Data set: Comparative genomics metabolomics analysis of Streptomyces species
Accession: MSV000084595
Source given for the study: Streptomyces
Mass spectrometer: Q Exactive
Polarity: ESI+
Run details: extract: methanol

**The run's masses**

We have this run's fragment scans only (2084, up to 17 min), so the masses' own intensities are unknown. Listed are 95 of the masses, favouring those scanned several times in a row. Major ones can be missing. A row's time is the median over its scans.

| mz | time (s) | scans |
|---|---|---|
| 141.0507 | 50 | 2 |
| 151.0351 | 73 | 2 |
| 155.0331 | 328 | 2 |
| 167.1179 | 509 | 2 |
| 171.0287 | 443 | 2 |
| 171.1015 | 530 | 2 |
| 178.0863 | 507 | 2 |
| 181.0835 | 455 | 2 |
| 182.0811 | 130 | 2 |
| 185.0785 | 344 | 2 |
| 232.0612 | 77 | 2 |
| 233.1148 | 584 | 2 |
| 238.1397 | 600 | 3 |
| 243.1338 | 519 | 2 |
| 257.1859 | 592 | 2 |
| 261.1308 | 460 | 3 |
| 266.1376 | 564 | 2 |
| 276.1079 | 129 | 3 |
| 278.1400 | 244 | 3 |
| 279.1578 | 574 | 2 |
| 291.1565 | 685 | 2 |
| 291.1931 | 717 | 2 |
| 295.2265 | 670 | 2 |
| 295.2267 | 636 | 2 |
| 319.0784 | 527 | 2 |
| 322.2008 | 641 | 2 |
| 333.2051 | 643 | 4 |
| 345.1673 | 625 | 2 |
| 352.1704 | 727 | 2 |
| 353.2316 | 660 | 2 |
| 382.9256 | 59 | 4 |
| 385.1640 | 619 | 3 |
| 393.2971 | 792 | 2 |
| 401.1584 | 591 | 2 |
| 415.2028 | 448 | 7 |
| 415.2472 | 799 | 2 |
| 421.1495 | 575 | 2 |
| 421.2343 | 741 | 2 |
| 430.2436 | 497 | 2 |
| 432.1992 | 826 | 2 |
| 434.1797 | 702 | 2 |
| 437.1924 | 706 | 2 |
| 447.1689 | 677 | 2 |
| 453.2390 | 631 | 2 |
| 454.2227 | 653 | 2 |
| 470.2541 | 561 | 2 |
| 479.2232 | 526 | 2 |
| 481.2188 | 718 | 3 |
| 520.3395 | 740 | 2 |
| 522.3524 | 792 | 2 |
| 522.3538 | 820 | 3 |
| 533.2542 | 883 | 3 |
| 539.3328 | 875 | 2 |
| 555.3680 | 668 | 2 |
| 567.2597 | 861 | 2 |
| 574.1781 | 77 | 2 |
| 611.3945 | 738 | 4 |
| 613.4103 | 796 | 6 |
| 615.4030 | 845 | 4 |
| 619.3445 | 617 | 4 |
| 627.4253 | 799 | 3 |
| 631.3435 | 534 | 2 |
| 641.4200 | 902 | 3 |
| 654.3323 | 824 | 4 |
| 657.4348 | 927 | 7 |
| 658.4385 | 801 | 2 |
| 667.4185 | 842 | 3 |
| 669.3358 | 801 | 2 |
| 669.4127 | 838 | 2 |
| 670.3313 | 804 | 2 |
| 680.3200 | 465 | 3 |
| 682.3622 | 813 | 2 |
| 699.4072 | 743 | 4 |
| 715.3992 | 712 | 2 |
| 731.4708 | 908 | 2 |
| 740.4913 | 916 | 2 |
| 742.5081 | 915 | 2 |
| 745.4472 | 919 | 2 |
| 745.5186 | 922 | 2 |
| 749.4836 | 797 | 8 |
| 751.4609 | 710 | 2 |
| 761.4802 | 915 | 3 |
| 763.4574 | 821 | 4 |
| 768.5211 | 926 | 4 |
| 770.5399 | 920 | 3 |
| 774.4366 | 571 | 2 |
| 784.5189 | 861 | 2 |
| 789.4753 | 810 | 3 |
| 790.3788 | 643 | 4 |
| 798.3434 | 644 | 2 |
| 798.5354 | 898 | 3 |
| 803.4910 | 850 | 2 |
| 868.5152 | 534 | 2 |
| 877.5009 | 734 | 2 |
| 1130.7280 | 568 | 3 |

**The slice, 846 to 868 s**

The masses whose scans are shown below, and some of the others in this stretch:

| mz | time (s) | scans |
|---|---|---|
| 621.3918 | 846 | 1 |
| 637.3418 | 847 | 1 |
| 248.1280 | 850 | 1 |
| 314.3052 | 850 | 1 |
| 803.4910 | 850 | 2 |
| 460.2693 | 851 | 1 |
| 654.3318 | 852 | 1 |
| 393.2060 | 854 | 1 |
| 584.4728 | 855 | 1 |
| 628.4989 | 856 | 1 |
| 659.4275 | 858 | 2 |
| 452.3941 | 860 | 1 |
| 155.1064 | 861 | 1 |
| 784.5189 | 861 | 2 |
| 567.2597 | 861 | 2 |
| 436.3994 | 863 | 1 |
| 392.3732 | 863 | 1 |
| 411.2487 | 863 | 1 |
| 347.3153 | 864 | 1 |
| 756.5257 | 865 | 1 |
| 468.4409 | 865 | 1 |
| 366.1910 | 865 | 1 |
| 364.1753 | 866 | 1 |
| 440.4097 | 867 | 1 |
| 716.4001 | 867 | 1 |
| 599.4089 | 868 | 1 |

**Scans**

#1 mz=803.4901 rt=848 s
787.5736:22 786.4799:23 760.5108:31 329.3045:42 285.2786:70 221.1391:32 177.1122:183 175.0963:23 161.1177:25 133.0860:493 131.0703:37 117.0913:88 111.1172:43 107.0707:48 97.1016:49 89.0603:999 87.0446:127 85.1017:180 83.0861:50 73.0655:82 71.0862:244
C43H72NaO12+; most likely C43H72O12 as [M+Na]+. No structure assigned. Another ion of the same compound would help confirm this. Estimated probability 0.70.
Fragment ions:
- m/z 285.2786 C18H37O2+
- m/z 117.0913 C6H13O2+
- m/z 111.1172 C8H15+
- m/z 107.0707 C4H11O3+
- m/z 97.1016 C7H13+
- m/z 87.0446 C4H7O2+
- m/z 85.1017 C6H13+
- m/z 83.0861 C6H11+
- m/z 73.0655 C4H9O+
- m/z 71.0862 C5H11+

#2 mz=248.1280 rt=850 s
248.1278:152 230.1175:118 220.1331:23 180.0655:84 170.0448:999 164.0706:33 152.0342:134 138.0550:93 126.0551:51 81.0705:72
The ion is C14H18NO3+. Much of the strong signal is not assigned to this ion.

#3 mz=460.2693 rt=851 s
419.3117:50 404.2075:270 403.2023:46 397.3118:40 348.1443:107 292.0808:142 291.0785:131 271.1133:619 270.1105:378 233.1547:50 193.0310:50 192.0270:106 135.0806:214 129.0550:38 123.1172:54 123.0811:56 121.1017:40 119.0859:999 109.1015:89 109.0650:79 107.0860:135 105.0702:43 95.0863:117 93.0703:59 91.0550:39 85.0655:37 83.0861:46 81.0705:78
Tentative composition C26H38NO6+. Estimated probability 0.86.
Fragment ions:
- m/z 404.2075 C22H30NO6+ loss of C4H8
- m/z 348.1443 C18H22NO6+
- m/z 270.1105 C13H18O6+•
- m/z 233.1547 C15H21O2+
- m/z 135.0806 C9H11O+
- m/z 123.1172 C9H15+
- m/z 123.0811 C8H11O+
- m/z 119.0859 C9H11+
- m/z 109.1015 C8H13+
- m/z 109.0650 C7H9O+
- m/z 107.0860 C8H11+
- m/z 105.0702 C8H9+
- m/z 95.0863 C7H11+
- m/z 93.0703 C7H9+
- m/z 83.0861 C6H11+
- m/z 81.0705 C6H9+
Candidates for C26H37NO6 [M+H]+, with the chance of each:
- Militarinone A, CCC(C)CC(C)C=C(C)C=CC=CC(=O)c1c(O)c(C2(O)CCC(O)CC2)cn(O)c1=O, p=0.10
- CCC(C)CC(C)C=C(C)C=CC=CC(=O)c1c(O)n(O)cc(C2(O)CCC(O)CC2)c1=O, p=0.04
- none of these, p=0.86

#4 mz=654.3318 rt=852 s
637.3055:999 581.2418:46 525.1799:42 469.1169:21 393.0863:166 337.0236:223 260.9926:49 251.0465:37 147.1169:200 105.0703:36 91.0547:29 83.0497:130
[M+NH4]+ of C33H50O8P2; best candidate, uncertain: CC(C)(C)c1ccc(OP2(=O)OCC3(CO2)COP(=O)(Oc2ccc(C(C)(C)C)cc2C(C)(C)C)OC3)c(C(C)(C)C)c1. Estimated probability 0.61.
Fragment ions:
- m/z 637.3055 C33H51O8P2+ loss of NH3
- m/z 525.1799 C25H35O8P2+
- m/z 393.0863 C15H23O8P2+
- m/z 337.0236 C11H15O8P2+
- m/z 260.9926 C5H11O8P2+
- m/z 147.1169 C11H15+
- m/z 83.0497 C5H7O+
Candidates for C33H50O8P2 [M+NH4]+, with the chance of each:
- CC(C)(C)c1ccc(OP2(=O)OCC3(CO2)COP(=O)(Oc2ccc(C(C)(C)C)cc2C(C)(C)C)OC3)c(C(C)(C)C)c1, p=0.61
- none of these, p=0.39

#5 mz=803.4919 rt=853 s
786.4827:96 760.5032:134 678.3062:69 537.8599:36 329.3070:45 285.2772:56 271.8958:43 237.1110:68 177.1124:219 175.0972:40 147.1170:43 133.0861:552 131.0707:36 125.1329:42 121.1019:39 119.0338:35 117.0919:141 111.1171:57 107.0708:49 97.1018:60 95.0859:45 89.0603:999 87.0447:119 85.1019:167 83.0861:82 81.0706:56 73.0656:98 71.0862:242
C43H72NaO12+; most likely C43H72O12 as [M+Na]+. No structure assigned. Another ion of the same compound would help confirm this. Estimated probability 0.86.
Fragment ions:
- m/z 329.3070 C20H41O3+
- m/z 237.1110 C11H18NaO4+
- m/z 147.1170 C11H15+
- m/z 125.1329 C9H17+
- m/z 117.0919 C6H13O2+
- m/z 111.1171 C8H15+
- m/z 107.0708 C4H11O3+
- m/z 97.1018 C7H13+
- m/z 95.0859 C7H11+
- m/z 87.0447 C4H7O2+
- m/z 85.1019 C6H13+
- m/z 83.0861 C6H11+
- m/z 81.0706 C6H9+
- m/z 73.0656 C4H9O+
- m/z 71.0862 C5H11+

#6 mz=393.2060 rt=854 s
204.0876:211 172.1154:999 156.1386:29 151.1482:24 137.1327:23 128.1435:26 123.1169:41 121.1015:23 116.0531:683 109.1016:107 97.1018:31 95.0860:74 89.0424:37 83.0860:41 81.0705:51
C18H37N2OS3+; most likely C18H36N2OS3 as [M+H]+. No structure assigned. Estimated probability 0.74.
Fragment ions:
- m/z 204.0876 C9H18NS2+
- m/z 172.1154 C9H18NS+
- m/z 123.1169 C9H15+
- m/z 116.0531 C5H10NS+
- m/z 109.1016 C8H13+
- m/z 95.0860 C7H11+
- m/z 83.0860 C6H11+
- m/z 81.0705 C6H9+
Candidates for C18H36N2OS3 [M+H]+, with the chance of each:
- CCCCN(CCCC)C(=O)SSC(=S)N(CCCC)CCCC (in silico), p=0.10
- CCCCN(CCCC)C(=S)S(=O)C(=S)N(CCCC)CCCC (in silico), p=0.05
- none of these, p=0.85

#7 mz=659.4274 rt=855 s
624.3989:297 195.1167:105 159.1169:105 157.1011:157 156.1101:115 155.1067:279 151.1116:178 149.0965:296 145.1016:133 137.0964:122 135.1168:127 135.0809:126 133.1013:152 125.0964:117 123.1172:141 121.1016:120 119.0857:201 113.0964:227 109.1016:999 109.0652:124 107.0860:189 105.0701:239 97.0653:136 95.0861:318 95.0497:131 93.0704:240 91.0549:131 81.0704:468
[M+H]+ of C42H58O6; probably Fucoxanthin, CC(=O)OC1CC(C)(C)C(=C=CC(C)=CC=CC(C)=CC=CC=C(C)C=CC=C(C)C(=O)CC23OC2(C)CC(O)CC3(C)C)C(C)(O)C1 or a near isomer. Estimated probability 0.77.
Fragment ions:
- m/z 195.1167 C15H15+
- m/z 159.1169 C12H15+
- m/z 157.1011 C12H13+
- m/z 155.1067 C9H15O2+
- m/z 151.1116 C10H15O+
- m/z 149.0965 C10H13O+
- m/z 145.1016 C11H13+
- m/z 137.0964 C9H13O+
- m/z 135.1168 C10H15+
- m/z 135.0809 C9H11O+
- m/z 133.1013 C10H13+
- m/z 125.0964 C8H13O+
- m/z 123.1172 C9H15+
- m/z 121.1016 C9H13+
- m/z 119.0857 C9H11+
- m/z 113.0964 C7H13O+
- m/z 109.1016 C8H13+
- m/z 109.0652 C7H9O+
- m/z 107.0860 C8H11+
- m/z 105.0701 C8H9+
- m/z 97.0653 C6H9O+
- m/z 95.0861 C7H11+
- m/z 95.0497 C6H7O+
- m/z 93.0704 C7H9+
- m/z 91.0549 C7H7+
- m/z 81.0704 C6H9+
Candidates for C42H58O6 [M+H]+, with the chance of each:
- Fucoxanthin, CC(=O)OC1CC(C)(C)C(=C=CC(C)=CC=CC(C)=CC=CC=C(C)C=CC=C(C)C(=O)CC23OC2(C)CC(O)CC3(C)C)C(C)(O)C1, p=0.46
- none of these, p=0.54

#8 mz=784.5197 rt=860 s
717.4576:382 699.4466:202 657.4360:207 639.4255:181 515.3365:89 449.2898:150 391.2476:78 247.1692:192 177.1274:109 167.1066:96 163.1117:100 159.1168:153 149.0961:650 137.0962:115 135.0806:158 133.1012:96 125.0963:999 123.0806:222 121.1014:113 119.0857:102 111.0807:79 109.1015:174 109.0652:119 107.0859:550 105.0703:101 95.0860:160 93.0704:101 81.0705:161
[M+NH4]+ of C42H70O12; a weak lead is COC1CC(CC2CCC(C)C(C(C)C(=O)O)O2)OC2(OC(C)(C3CCC(C)(C4OC(C5OC(O)(COC(C)=O)C(C)CC5C)CC4C)O3)CC2C)C1C or something close to it. Estimated probability 0.52.
Fragment ions:
- m/z 717.4576 C41H65O10+
- m/z 699.4466 C41H63O9+
- m/z 657.4360 C39H61O8+
- m/z 639.4255 C39H59O7+
- m/z 449.2898 C26H41O6+
- m/z 247.1692 C16H23O2+
- m/z 177.1274 C12H17O+
- m/z 167.1066 C10H15O2+
- m/z 163.1117 C11H15O+
- m/z 159.1168 C12H15+
- m/z 149.0961 C10H13O+
- m/z 137.0962 C9H13O+
- m/z 135.0806 C9H11O+
- m/z 133.1012 C10H13+
- m/z 125.0963 C8H13O+
- m/z 123.0806 C8H11O+
- m/z 121.1014 C9H13+
- m/z 119.0857 C9H11+
- m/z 111.0807 C7H11O+
- m/z 109.1015 C8H13+
- m/z 109.0652 C7H9O+
- m/z 107.0859 C8H11+
- m/z 105.0703 C8H9+
- m/z 95.0860 C7H11+
- m/z 93.0704 C7H9+
- m/z 81.0705 C6H9+
Candidates for C42H70O12 [M+NH4]+, with the chance of each:
- COC1CC(CC2CCC(C)C(C(C)C(=O)O)O2)OC2(OC(C)(C3CCC(C)(C4OC(C5OC(O)(COC(C)=O)C(C)CC5C)CC4C)O3)CC2C)C1C, p=0.39
- none of these, p=0.61

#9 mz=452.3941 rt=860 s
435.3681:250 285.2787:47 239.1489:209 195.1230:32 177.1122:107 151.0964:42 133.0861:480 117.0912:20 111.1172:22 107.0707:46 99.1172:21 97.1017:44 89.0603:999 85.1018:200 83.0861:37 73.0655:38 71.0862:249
[M+NH4]+ of C24H50O6; probably CCCCCCCCCCCCCCOCCOCCOCCOCCOCCO or a near isomer. Estimated probability 0.72. Likely class: Organooxygen compounds.
Fragment ions:
- m/z 435.3681 C24H51O6+ loss of NH3
- m/z 239.1489 C10H23O6+
- m/z 151.0964 C6H15O4+
- m/z 107.0707 C4H11O3+
- m/z 97.1017 C7H13+
- m/z 85.1018 C6H13+
- m/z 71.0862 C5H11+

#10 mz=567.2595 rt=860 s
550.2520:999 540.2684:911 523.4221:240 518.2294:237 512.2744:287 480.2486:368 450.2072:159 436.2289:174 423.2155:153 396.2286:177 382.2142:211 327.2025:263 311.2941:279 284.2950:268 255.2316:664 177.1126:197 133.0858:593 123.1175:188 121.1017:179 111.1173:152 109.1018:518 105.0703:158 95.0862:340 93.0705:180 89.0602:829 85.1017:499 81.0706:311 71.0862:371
Low-mass fragments fit 133.0858 C6H13O3+, 123.1175 C9H15+, 121.1017 C9H13+, 111.1173 C8H15+, 109.1018 C8H13+, 105.0703 C8H9+, 95.0862 C7H11+, 93.0705 C7H9+, 89.0602 C4H9O2+, 85.1017 C6H13+, 81.0706 C6H9+, 71.0862 C5H11+. No formula scored well. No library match.

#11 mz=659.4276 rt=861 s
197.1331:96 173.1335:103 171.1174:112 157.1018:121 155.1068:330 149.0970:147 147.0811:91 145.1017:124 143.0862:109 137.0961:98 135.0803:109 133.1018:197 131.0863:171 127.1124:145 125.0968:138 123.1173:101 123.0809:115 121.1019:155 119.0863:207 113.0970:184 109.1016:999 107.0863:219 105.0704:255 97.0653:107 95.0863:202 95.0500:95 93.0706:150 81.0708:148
[M+H]+ of C42H58O6; probably Fucoxanthin, CC(=O)OC1CC(C)(C)C(=C=CC(C)=CC=CC(C)=CC=CC=C(C)C=CC=C(C)C(=O)CC23OC2(C)CC(O)CC3(C)C)C(C)(O)C1 or a near isomer. Estimated probability 0.77.
Fragment ions:
- m/z 197.1331 C15H17+
- m/z 173.1335 C13H17+
- m/z 171.1174 C13H15+
- m/z 157.1018 C12H13+
- m/z 155.1068 C9H15O2+
- m/z 149.0970 C10H13O+
- m/z 147.0811 C10H11O+
- m/z 145.1017 C11H13+
- m/z 143.0862 C11H11+
- m/z 137.0961 C9H13O+
- m/z 135.0803 C9H11O+
- m/z 133.1018 C10H13+
- m/z 131.0863 C10H11+
- m/z 127.1124 C8H15O+
- m/z 125.0968 C8H13O+
- m/z 123.1173 C9H15+
- m/z 123.0809 C8H11O+
- m/z 121.1019 C9H13+
- m/z 119.0863 C9H11+
- m/z 113.0970 C7H13O+
- m/z 109.1016 C8H13+
- m/z 107.0863 C8H11+
- m/z 105.0704 C8H9+
- m/z 97.0653 C6H9O+
- m/z 95.0863 C7H11+
- m/z 95.0500 C6H7O+
- m/z 93.0706 C7H9+
- m/z 81.0708 C6H9+
Candidates for C42H58O6 [M+H]+, with the chance of each:
- Fucoxanthin, CC(=O)OC1CC(C)(C)C(=C=CC(C)=CC=CC(C)=CC=CC=C(C)C=CC=C(C)C(=O)CC23OC2(C)CC(O)CC3(C)C)C(C)(O)C1, p=0.46
- none of these, p=0.54

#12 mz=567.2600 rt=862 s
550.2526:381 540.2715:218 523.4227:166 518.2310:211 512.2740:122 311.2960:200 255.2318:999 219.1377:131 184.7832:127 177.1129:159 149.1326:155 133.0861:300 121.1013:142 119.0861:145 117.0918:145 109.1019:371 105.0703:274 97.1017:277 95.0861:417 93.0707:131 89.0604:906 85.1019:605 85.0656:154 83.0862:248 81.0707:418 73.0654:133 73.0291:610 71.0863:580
Low-mass fragments fit 149.1326 C11H17+, 133.0861 C6H13O3+, 121.1013 C9H13+, 119.0861 C9H11+, 117.0918 C6H13O2+, 109.1019 C8H13+, 105.0703 C8H9+, 97.1017 C7H13+, 95.0861 C7H11+, 89.0604 C4H9O2+, 85.1019 C6H13+, 83.0862 C6H11+, 73.0654 C4H9O+. No formula scored well. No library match.

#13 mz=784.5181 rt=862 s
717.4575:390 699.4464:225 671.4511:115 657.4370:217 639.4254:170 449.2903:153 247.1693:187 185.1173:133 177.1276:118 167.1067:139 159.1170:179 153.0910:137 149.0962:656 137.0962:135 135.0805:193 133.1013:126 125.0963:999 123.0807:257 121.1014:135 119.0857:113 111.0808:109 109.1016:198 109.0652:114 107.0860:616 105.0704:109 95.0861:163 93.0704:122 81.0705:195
[M+NH4]+ of C42H70O12; a weak lead is COC1CC(CC2CCC(C)C(C(C)C(=O)O)O2)OC2(OC(C)(C3CCC(C)(C4OC(C5OC(O)(COC(C)=O)C(C)CC5C)CC4C)O3)CC2C)C1C or something close to it. Estimated probability 0.52.
Fragment ions:
- m/z 717.4575 C41H65O10+
- m/z 699.4464 C41H63O9+
- m/z 657.4370 C39H61O8+
- m/z 639.4254 C39H59O7+
- m/z 449.2903 C26H41O6+
- m/z 247.1693 C16H23O2+
- m/z 185.1173 C10H17O3+
- m/z 177.1276 C12H17O+
- m/z 167.1067 C10H15O2+
- m/z 159.1170 C12H15+
- m/z 153.0910 C9H13O2+
- m/z 149.0962 C10H13O+
- m/z 137.0962 C9H13O+
- m/z 135.0805 C9H11O+
- m/z 133.1013 C10H13+
- m/z 125.0963 C8H13O+
- m/z 123.0807 C8H11O+
- m/z 121.1014 C9H13+
- m/z 119.0857 C9H11+
- m/z 111.0808 C7H11O+
- m/z 109.1016 C8H13+
- m/z 109.0652 C7H9O+
- m/z 107.0860 C8H11+
- m/z 105.0704 C8H9+
- m/z 95.0861 C7H11+
- m/z 93.0704 C7H9+
- m/z 81.0705 C6H9+
Candidates for C42H70O12 [M+NH4]+, with the chance of each:
- COC1CC(CC2CCC(C)C(C(C)C(=O)O)O2)OC2(OC(C)(C3CCC(C)(C4OC(C5OC(O)(COC(C)=O)C(C)CC5C)CC4C)O3)CC2C)C1C, p=0.39
- none of these, p=0.61

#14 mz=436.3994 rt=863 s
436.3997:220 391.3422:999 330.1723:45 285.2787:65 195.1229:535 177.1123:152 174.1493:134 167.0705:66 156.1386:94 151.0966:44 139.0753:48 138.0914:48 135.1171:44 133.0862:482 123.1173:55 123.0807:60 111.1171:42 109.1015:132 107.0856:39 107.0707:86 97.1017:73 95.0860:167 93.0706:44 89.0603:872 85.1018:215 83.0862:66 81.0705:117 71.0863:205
C24H54NO5+; most likely C24H50O5 as [M+NH4]+. No structure assigned. Estimated probability 0.79.
Fragment ions:
- m/z 436.3997 precursor
- m/z 391.3422 C22H47O5+ loss of C2H7N
- m/z 195.1229 C8H19O5+
- m/z 174.1493 C9H20NO2+
- m/z 156.1386 C9H18NO+
- m/z 151.0966 C6H15O4+
- m/z 139.0753 C8H11O2+
- m/z 135.1171 C10H15+
- m/z 123.1173 C9H15+
- m/z 123.0807 C8H11O+
- m/z 111.1171 C8H15+
- m/z 109.1015 C8H13+
- m/z 107.0707 C4H11O3+
- m/z 97.1017 C7H13+
- m/z 95.0860 C7H11+
- m/z 93.0706 C7H9+
- m/z 85.1018 C6H13+
- m/z 83.0862 C6H11+
- m/z 81.0705 C6H9+
- m/z 71.0863 C5H11+
Candidates for C24H50O5 [M+NH4]+, with the chance of each:
- 2-[2-[2-(2-hexadecoxyethoxy)ethoxy]ethoxy]ethanol, CCCCCCCCCCCCCCCCOCCOCCOCCOCCO, p=0.50
- none of these, p=0.50

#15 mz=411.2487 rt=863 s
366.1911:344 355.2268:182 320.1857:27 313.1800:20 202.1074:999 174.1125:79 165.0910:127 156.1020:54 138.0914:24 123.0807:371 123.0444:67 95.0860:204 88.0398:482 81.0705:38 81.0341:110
Neutral losses: C2H7N to 366.1911. Tentative formulas, best first: C21H35N2O6+, score 0.74. If C21H35N2O6+: assigned product ions: 366.1911 C19H28NO6+, 202.1074 C9H16NO4+, 174.1125 C8H16NO3+, 165.0910 C10H13O2+, 156.1020 C8H14NO2+, 123.0807 C8H11O+, 123.0444 C7H7O2+, 95.0860 C7H11+, 88.0398 C3H6NO2+, 81.0341 C5H5O+. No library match.

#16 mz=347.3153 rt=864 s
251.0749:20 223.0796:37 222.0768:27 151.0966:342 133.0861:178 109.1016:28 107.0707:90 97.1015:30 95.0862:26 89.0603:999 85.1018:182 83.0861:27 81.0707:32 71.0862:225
[M+H]+ of C20H42O4; probably 2-[2-(2-tetradecoxyethoxy)ethoxy]ethanol, CCCCCCCCCCCCCCOCCOCCOCCO or a near isomer. Estimated probability 0.71. Likely class: Organooxygen compounds.
Fragment ions:
- m/z 151.0966 C6H15O4+
- m/z 107.0707 C4H11O3+
- m/z 85.1018 C6H13+
- m/z 71.0862 C5H11+

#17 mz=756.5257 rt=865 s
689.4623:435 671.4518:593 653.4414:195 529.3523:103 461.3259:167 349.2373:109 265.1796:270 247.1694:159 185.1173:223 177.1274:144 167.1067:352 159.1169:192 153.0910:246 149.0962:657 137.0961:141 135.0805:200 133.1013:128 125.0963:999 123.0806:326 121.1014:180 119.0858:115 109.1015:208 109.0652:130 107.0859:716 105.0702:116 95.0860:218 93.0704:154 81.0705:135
C41H74NO11+; most likely C41H70O11 as [M+NH4]+. No structure assigned. Estimated probability 0.98.
Fragment ions:
- m/z 689.4623 C40H65O9+
- m/z 671.4518 C40H63O8+
- m/z 653.4414 C40H61O7+
- m/z 461.3259 C28H45O5+
- m/z 349.2373 C21H33O4+
- m/z 265.1796 C16H25O3+
- m/z 247.1694 C16H23O2+
- m/z 185.1173 C10H17O3+
- m/z 177.1274 C12H17O+
- m/z 167.1067 C10H15O2+
- m/z 159.1169 C12H15+
- m/z 153.0910 C9H13O2+
- m/z 149.0962 C10H13O+
- m/z 137.0961 C9H13O+
- m/z 135.0805 C9H11O+
- m/z 133.1013 C10H13+
- m/z 125.0963 C8H13O+
- m/z 123.0806 C8H11O+
- m/z 121.1014 C9H13+
- m/z 119.0858 C9H11+
- m/z 109.1015 C8H13+
- m/z 109.0652 C7H9O+
- m/z 107.0859 C8H11+
- m/z 105.0702 C8H9+
- m/z 95.0860 C7H11+
- m/z 93.0704 C7H9+
- m/z 81.0705 C6H9+
Candidates for C41H70O11 [M+NH4]+, with the chance of each:
- COC1CC(CC2CCC(C)C(C(C)C(=O)O)O2)OC2(OC(C)(C3CCC(C)(C4OC(C5OC(CO)(OC)C(C)CC5C)CC4C)O3)CC2C)C1C, p=0.08
- COCC1(O)OC(C2CC(C)C(C3(C)CCC(C4(C)CC(C)C5(OC(CC6CCC(C)C(C(C)C(=O)O)O6)CC(OC)C5C)O4)O3)O2)C(C)CC1C, p=0.04
- COC(=O)C(C)C1OC(CC2CC(OC)C(C)C3(O2)OC(C)(C2CCC(C)(C4OC(C5OC(O)(CO)C(C)CC5C)CC4C)O2)CC3C)CCC1C (in silico), p=0.04
- COC1CC(CC(O)CCC(C)C=C(C)C(=O)O)OC2(OC(C)(C3CCC(C)(C4OC(C5OC(OC)(OC)C(C)CC5C)CC4C)O3)CC2C)C1C, p=0.04
- none of these, p=0.80

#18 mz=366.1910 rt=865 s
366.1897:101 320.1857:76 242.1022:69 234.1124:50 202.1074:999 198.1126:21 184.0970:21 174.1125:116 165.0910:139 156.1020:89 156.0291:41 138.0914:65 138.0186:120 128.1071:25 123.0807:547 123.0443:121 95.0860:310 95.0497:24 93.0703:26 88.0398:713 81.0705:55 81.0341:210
The ion is C19H28NO6+. Estimated probability 0.99.
Fragment ions:
- m/z 366.1897 precursor
- m/z 320.1857 C18H26NO4+ loss of CH2O2
- m/z 242.1022 C11H16NO5+
- m/z 234.1124 C13H16NO3+
- m/z 202.1074 C9H16NO4+
- m/z 174.1125 C8H16NO3+
- m/z 165.0910 C10H13O2+
- m/z 156.1020 C8H14NO2+
- m/z 156.0291 C6H6NO4+
- m/z 138.0914 C8H12NO+
- m/z 138.0186 C6H4NO3+
- m/z 123.0807 C8H11O+
- m/z 123.0443 C7H7O2+
- m/z 95.0860 C7H11+
- m/z 88.0398 C3H6NO2+
- m/z 81.0705 C6H9+
- m/z 81.0341 C5H5O+

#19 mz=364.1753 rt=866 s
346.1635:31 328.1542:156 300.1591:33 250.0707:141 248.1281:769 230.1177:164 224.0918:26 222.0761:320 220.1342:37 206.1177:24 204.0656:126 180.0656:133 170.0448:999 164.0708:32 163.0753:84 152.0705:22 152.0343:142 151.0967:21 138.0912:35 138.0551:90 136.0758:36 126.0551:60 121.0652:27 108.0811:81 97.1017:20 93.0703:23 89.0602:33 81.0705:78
C19H26NO6+; most likely C19H25NO6 as [M+H]+. No structure assigned. Estimated probability 0.96.
Fragment ions:
- m/z 328.1542 C19H22NO4+ loss of 2 H2O
- m/z 250.0707 C12H12NO5+
- m/z 248.1281 C14H18NO3+
- m/z 230.1177 C14H16NO2+
- m/z 222.0761 C11H12NO4+
- m/z 204.0656 C11H10NO3+
- m/z 180.0656 C9H10NO3+
- m/z 170.0448 C7H8NO4+
- m/z 163.0753 C10H11O2+
- m/z 152.0343 C7H6NO3+
- m/z 138.0551 C7H8NO2+
- m/z 126.0551 C6H8NO2+
- m/z 108.0811 C7H10N+
- m/z 81.0705 C6H9+

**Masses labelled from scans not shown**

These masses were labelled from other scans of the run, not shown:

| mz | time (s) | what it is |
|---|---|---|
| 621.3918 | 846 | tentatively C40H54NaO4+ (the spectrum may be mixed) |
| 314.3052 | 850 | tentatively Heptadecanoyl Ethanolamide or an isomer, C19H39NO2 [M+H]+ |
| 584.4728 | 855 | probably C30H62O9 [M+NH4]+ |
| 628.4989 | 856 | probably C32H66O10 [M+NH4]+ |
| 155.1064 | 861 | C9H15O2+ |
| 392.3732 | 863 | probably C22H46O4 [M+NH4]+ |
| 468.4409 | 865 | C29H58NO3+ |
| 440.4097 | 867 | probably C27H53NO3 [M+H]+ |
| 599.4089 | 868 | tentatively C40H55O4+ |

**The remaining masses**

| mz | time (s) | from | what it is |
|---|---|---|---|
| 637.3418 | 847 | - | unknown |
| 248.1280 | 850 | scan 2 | probably C14H18NO3+ (the spectrum may be mixed) |
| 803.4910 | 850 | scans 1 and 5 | probably C43H72O12 [M+Na]+ |
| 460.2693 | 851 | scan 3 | tentatively C26H38NO6+ |
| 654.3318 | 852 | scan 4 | tentatively CC(C)(C)c1ccc(OP2(=O)OCC3(CO2)COP(=O)(Oc2ccc(C(C)(C)C)cc2C(C)(C)C)OC3)c(C(C)(C)C)c1, C33H50O8P2 [M+NH4]+, usually a lab contaminant |
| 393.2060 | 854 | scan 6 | probably C18H36N2OS3 [M+H]+ |
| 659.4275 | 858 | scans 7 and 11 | likely Fucoxanthin or an isomer, C42H58O6 [M+H]+ |
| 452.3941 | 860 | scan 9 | likely CCCCCCCCCCCCCCOCCOCCOCCOCCOCCO or an isomer, C24H50O6 [M+NH4]+, usually a lab contaminant |
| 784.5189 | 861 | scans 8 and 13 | tentatively COC1CC(CC2CCC(C)C(C(C)C(=O)O)O2)OC2(OC(C)(C3CCC(C)(C4OC(C5OC(O)(COC(C)=O)C(C)CC5C)CC4C)O3)CC2C)C1C or an isomer, C42H70O12 [M+NH4]+ |
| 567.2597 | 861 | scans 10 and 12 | unknown |
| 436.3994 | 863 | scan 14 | probably C24H50O5 [M+NH4]+ |
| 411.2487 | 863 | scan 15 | unknown |
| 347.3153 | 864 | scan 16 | likely 2-[2-(2-tetradecoxyethoxy)ethoxy]ethanol or an isomer, C20H42O4 [M+H]+, usually a lab contaminant |
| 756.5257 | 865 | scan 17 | probably C41H70O11 [M+NH4]+ |
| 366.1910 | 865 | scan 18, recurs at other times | C19H28NO6+ (perhaps background, or a peak's tail) |
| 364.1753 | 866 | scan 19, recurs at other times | probably C19H25NO6 [M+H]+ (perhaps background, or a peak's tail) |
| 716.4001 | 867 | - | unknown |